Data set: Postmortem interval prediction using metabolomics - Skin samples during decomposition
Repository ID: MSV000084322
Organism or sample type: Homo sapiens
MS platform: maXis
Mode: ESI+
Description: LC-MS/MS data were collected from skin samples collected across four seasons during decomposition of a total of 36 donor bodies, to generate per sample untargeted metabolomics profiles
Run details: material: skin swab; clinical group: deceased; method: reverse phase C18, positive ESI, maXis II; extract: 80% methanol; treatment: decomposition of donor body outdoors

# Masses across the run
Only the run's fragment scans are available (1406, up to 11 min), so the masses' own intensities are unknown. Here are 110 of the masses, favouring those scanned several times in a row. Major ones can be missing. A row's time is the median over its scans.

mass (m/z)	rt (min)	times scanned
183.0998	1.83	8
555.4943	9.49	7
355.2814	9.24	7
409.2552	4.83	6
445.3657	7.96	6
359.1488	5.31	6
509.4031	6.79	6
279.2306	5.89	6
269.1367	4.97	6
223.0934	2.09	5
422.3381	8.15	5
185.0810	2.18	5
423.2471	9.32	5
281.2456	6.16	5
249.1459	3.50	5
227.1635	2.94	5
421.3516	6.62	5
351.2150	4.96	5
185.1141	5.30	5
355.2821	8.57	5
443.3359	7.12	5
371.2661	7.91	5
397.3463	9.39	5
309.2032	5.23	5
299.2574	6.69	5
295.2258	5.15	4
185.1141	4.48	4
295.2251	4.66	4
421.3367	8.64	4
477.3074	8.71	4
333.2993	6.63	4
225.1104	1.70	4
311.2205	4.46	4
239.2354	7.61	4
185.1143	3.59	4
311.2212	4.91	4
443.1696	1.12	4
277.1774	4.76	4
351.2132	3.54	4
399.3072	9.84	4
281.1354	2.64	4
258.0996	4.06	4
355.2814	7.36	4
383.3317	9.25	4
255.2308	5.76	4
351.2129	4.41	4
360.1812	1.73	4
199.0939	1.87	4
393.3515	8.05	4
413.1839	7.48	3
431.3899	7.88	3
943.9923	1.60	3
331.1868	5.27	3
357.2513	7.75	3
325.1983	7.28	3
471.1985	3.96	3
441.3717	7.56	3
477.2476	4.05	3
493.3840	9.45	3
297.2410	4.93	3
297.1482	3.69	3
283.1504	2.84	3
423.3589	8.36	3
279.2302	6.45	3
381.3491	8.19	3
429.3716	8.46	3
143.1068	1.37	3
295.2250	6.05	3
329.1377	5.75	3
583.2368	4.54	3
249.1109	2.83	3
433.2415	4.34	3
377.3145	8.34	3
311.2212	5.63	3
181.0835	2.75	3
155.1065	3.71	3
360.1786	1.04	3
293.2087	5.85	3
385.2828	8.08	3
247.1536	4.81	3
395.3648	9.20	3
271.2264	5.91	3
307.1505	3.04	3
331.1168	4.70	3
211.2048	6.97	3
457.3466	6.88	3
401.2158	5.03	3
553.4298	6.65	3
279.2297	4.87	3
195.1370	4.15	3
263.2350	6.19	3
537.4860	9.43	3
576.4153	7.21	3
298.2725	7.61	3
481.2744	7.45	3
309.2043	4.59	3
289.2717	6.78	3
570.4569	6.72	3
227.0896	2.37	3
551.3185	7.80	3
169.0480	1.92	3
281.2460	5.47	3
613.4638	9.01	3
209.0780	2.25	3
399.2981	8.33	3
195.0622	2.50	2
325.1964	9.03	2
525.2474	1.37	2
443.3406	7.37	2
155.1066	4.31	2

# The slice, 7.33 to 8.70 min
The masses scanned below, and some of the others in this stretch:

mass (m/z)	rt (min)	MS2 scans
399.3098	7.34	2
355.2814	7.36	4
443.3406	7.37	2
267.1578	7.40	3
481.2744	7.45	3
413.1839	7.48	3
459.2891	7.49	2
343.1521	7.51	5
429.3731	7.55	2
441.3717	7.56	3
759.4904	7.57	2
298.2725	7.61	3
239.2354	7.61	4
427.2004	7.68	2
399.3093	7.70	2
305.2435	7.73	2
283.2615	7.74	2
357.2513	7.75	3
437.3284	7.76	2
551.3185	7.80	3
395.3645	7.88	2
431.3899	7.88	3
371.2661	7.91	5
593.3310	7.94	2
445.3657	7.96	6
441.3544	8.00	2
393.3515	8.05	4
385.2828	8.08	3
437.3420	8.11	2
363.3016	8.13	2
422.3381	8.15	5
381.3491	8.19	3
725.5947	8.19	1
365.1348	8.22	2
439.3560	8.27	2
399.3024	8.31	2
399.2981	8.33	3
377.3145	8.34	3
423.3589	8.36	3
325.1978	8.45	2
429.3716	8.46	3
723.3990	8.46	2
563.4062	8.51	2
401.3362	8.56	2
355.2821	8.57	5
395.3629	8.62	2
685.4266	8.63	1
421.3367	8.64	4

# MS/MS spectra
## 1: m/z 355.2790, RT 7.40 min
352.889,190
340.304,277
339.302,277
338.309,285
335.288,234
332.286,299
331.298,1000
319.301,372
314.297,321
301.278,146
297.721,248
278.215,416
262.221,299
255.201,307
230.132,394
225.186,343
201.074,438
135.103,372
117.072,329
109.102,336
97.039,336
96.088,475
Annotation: Best ion formula, uncertain: C21H39O4+. This scan alone may not settle the call.

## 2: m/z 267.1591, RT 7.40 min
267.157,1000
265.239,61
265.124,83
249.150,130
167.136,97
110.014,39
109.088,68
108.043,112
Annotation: Best ion formula, uncertain: C15H23O4+. This scan alone may not settle the call.

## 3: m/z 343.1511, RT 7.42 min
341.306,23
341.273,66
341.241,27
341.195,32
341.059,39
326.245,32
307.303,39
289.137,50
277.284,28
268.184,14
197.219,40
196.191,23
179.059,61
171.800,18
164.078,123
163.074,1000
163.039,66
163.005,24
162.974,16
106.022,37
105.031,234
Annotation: [M+H]+ of C20H22O5; best candidate, uncertain: Di(propylene glycol) dibenzoate, CC(COCC(C)OC(=O)c1ccccc1)OC(=O)c1ccccc1. This scan alone may not settle the call.
Annotated peaks:
m/z 163.039 C9H7O3+
m/z 163.074 C10H11O2+
Candidates for C20H22O5 [M+H]+, with the chance of each:
Di(propylene glycol) dibenzoate, CC(COCC(C)OC(=O)c1ccccc1)OC(=O)c1ccccc1 (0.52)
2-(2-benzoyloxypropoxy)propyl benzoate, CC(COC(=O)c1ccccc1)OCC(C)OC(=O)c1ccccc1 (0.05)
3-(2-benzoyloxypropoxy)propyl benzoate, CC(COCCCOC(=O)c1ccccc1)OC(=O)c1ccccc1 (0.03)
none of these (0.40)

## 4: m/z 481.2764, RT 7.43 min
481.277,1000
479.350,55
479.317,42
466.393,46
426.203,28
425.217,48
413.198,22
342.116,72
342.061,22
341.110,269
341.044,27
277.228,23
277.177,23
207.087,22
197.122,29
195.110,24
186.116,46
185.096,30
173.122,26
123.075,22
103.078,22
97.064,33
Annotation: Composition C24H42NaO8+; not identified further. Another ion of the same compound would help confirm this.

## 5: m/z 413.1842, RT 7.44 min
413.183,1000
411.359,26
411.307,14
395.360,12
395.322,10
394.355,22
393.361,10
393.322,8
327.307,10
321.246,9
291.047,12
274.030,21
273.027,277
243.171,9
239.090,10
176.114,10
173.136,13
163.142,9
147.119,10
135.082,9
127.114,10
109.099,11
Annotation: [M+Na]+ of C22H31O4P; best candidate, uncertain: Isodecyl diphenyl phosphate, CC(C)CCCCCCCOP(=O)(Oc1ccccc1)Oc1ccccc1. This scan alone may not settle the call.
Annotated peaks:
m/z 273.027 C12H11NaO4P+
m/z 413.183 C22H31NaO4P+ (precursor)
Candidates for C22H31O4P [M+Na]+, with the chance of each:
Isodecyl diphenyl phosphate, CC(C)CCCCCCCOP(=O)(Oc1ccccc1)Oc1ccccc1 (0.70)
none of these (0.30)

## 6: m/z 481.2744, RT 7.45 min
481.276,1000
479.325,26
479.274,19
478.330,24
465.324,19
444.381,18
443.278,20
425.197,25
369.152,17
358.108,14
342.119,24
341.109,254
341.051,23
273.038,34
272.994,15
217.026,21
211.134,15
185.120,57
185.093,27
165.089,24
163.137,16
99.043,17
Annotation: Composition C24H42NaO8+; not identified further. Another ion of the same compound would help confirm this.

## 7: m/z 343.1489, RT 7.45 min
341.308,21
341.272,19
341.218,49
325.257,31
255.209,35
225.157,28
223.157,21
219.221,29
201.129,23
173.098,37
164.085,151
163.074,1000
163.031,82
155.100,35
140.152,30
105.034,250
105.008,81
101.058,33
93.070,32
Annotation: Best ion formula, uncertain: C20H23O5+. This scan alone may not settle the call. Much of the strong signal is not assigned to this ion.

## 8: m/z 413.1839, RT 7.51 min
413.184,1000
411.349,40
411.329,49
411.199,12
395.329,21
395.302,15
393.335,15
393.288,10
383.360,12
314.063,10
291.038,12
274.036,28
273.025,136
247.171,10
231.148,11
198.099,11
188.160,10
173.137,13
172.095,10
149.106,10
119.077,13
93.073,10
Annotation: Best ion formula, uncertain: C22H31NaO4P+.

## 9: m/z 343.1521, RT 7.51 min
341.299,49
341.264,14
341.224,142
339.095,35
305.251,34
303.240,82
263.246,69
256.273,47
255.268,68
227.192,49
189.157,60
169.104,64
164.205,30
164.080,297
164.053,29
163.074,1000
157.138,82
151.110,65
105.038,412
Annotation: [M+H]+ of C20H22O5; best candidate, uncertain: Di(propylene glycol) dibenzoate, CC(COCC(C)OC(=O)c1ccccc1)OC(=O)c1ccccc1. This scan alone may not settle the call.
Annotated peaks:
m/z 151.110 C10H15O+
m/z 163.074 C10H11O2+
Candidates for C20H22O5 [M+H]+, with the chance of each:
Di(propylene glycol) dibenzoate, CC(COCC(C)OC(=O)c1ccccc1)OC(=O)c1ccccc1 (0.52)
2-(2-benzoyloxypropoxy)propyl benzoate, CC(COC(=O)c1ccccc1)OCC(C)OC(=O)c1ccccc1 (0.05)
3-(3-benzoyloxypropoxy)propyl benzoate, O=C(OCCCOCCCOC(=O)c1ccccc1)c1ccccc1 (0.04)
none of these (0.39)

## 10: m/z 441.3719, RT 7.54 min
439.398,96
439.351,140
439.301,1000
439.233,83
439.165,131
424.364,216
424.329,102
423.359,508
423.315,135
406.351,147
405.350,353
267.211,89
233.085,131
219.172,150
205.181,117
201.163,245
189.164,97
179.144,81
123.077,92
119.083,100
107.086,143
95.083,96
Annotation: Neutral losses: H2O to 423.359, 2 H2O to 405.350. Fragments with one fitting formula: 107.086 C8H11+. No confident formula. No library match.

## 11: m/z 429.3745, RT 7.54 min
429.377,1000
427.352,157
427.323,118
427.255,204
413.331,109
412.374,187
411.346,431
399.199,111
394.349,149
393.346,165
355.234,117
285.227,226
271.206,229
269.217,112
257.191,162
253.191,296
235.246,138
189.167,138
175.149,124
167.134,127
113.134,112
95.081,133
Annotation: Best ion formula, uncertain: C29H49O2+. This scan alone may not settle the call. Much of the strong signal is not assigned to this ion.

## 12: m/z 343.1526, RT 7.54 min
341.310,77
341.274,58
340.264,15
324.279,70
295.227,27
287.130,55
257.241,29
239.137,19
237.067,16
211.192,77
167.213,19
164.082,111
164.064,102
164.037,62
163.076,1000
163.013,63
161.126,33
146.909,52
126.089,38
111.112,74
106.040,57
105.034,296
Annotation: [M+H]+ of C20H22O5; best candidate, uncertain: Di(propylene glycol) dibenzoate, CC(COCC(C)OC(=O)c1ccccc1)OC(=O)c1ccccc1. This scan alone may not settle the call.
Annotated peaks:
m/z 105.034 C7H5O+
m/z 163.076 C10H11O2+
m/z 287.130 C17H19O4+ loss of C3H4O
Candidates for C20H22O5 [M+H]+, with the chance of each:
Di(propylene glycol) dibenzoate, CC(COCC(C)OC(=O)c1ccccc1)OC(=O)c1ccccc1 (0.59)
2-(2-benzoyloxypropoxy)propyl benzoate, CC(COC(=O)c1ccccc1)OCC(C)OC(=O)c1ccccc1 (0.06)
3-(3-benzoyloxypropoxy)propyl benzoate, O=C(OCCCOCCCOC(=O)c1ccccc1)c1ccccc1 (0.05)
none of these (0.30)

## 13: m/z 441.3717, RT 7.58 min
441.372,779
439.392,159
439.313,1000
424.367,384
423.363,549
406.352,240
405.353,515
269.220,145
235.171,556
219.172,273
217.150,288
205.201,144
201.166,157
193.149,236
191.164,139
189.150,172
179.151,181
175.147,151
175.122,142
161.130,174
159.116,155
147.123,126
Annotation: Best ion formula, uncertain: C30H49O2+.

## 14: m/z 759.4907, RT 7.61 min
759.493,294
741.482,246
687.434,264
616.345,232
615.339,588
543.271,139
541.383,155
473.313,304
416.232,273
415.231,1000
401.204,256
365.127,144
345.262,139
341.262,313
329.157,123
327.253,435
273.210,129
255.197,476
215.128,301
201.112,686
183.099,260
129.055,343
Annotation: Neutral losses: H2O to 741.482. Formula candidates: C46H67N2O7+ 0.14. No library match.

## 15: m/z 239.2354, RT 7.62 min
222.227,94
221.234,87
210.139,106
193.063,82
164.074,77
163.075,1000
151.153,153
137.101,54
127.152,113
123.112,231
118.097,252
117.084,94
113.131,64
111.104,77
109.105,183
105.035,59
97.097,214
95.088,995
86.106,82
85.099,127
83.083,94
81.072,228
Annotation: Composition C16H31O+; not identified further. This scan alone may not settle the call. Much of the strong signal is not assigned to this ion.

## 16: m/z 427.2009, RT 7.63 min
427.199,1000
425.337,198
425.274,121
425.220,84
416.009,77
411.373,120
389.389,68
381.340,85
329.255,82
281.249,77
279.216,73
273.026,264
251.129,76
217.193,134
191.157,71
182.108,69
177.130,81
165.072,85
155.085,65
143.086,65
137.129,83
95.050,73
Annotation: Best ion formula, uncertain: C23H33NaO4P+. Another ion of the same compound would help confirm this.

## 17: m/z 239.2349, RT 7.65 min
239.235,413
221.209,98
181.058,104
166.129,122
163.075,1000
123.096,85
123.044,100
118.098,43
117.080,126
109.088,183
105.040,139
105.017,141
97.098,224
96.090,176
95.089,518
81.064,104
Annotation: Best ion formula, uncertain: C16H31O+. This scan alone may not settle the call. Much of the strong signal is not assigned to this ion.

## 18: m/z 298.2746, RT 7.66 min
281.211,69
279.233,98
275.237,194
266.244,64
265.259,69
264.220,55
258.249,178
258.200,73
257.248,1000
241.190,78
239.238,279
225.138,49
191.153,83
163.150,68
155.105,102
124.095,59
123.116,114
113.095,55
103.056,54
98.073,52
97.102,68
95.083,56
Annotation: Best ion formula, uncertain: C18H36NO2+.
Annotated peaks:
m/z 97.102 C7H13+
m/z 103.056 C8H7+
m/z 113.095 C7H13O+
m/z 123.116 C9H15+
m/z 155.105 C9H15O2+
m/z 163.150 C12H19+
m/z 239.238 C16H31O+ loss of C2H5NO
m/z 257.248 C16H33O2+ loss of C2H3N

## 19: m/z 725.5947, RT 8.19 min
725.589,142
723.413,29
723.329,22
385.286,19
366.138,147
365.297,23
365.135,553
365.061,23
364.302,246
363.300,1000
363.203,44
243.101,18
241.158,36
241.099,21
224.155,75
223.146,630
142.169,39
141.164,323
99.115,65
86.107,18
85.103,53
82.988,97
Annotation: The ion at 363.300 would be the monomer if this is a proton-bound dimer. Fragments with one fitting formula: 141.164 C10H21+, 99.115 C7H15+. No confident formula. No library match.

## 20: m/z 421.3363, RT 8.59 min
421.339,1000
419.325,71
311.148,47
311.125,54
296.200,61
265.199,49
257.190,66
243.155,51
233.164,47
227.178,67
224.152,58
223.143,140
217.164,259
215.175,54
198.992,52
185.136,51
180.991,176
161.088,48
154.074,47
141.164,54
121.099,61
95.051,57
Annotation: Fragments with one fitting formula: 141.164 C10H21+. No confident formula. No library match.

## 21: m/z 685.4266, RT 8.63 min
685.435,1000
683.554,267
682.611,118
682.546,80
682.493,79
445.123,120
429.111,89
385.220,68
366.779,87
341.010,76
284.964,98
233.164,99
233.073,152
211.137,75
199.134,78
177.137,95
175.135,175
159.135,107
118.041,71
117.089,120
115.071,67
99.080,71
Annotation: Best ion formula, uncertain: C42H63NaO4P+. Another ion of the same compound would help confirm this.

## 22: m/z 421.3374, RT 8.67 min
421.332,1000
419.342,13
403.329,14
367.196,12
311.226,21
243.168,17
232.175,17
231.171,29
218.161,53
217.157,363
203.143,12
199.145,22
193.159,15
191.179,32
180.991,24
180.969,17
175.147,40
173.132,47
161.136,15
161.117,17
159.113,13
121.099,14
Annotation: Formula candidates: C25H45N2O3+ 0.45. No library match.

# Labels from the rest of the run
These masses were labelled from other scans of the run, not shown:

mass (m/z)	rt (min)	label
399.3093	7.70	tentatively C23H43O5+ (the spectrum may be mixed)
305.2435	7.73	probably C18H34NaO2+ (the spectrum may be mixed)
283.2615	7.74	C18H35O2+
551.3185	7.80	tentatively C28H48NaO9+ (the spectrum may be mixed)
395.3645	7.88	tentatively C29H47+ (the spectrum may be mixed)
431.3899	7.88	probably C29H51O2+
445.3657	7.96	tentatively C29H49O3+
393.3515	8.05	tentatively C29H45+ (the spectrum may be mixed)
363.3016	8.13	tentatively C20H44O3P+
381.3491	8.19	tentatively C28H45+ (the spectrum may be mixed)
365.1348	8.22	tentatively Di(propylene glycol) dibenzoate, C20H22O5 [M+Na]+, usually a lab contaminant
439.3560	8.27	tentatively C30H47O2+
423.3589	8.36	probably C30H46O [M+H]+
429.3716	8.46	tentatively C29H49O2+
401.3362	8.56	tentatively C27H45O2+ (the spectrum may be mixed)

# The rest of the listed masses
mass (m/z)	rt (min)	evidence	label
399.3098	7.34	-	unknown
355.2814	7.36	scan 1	tentatively C21H39O4+
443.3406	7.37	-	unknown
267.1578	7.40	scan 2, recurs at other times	tentatively C15H23O4+ (perhaps background, or a peak's tail)
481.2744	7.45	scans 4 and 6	probably C24H42NaO8+
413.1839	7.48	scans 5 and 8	tentatively Isodecyl diphenyl phosphate, C22H31O4P [M+Na]+, usually a lab contaminant
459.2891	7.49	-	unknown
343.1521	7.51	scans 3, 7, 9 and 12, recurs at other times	tentatively Di(propylene glycol) dibenzoate, C20H22O5 [M+H]+, usually a lab contaminant (perhaps background, or a peak's tail)
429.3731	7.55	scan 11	tentatively C29H49O2+ (the spectrum may be mixed)
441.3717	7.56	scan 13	tentatively C30H49O2+
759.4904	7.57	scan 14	unknown
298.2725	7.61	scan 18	tentatively C18H36NO2+
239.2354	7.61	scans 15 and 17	probably C16H31O+ (the spectrum may be mixed)
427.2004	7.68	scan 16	tentatively C23H33NaO4P+
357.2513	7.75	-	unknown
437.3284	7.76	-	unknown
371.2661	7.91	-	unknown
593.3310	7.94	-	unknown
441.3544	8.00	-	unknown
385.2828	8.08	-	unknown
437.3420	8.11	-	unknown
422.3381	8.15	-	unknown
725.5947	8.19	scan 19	unknown
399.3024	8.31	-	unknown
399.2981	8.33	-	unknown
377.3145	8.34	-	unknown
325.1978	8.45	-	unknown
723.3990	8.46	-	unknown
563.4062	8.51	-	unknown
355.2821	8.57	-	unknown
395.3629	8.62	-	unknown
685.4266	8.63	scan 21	tentatively C42H63NaO4P+
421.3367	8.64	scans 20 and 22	unknown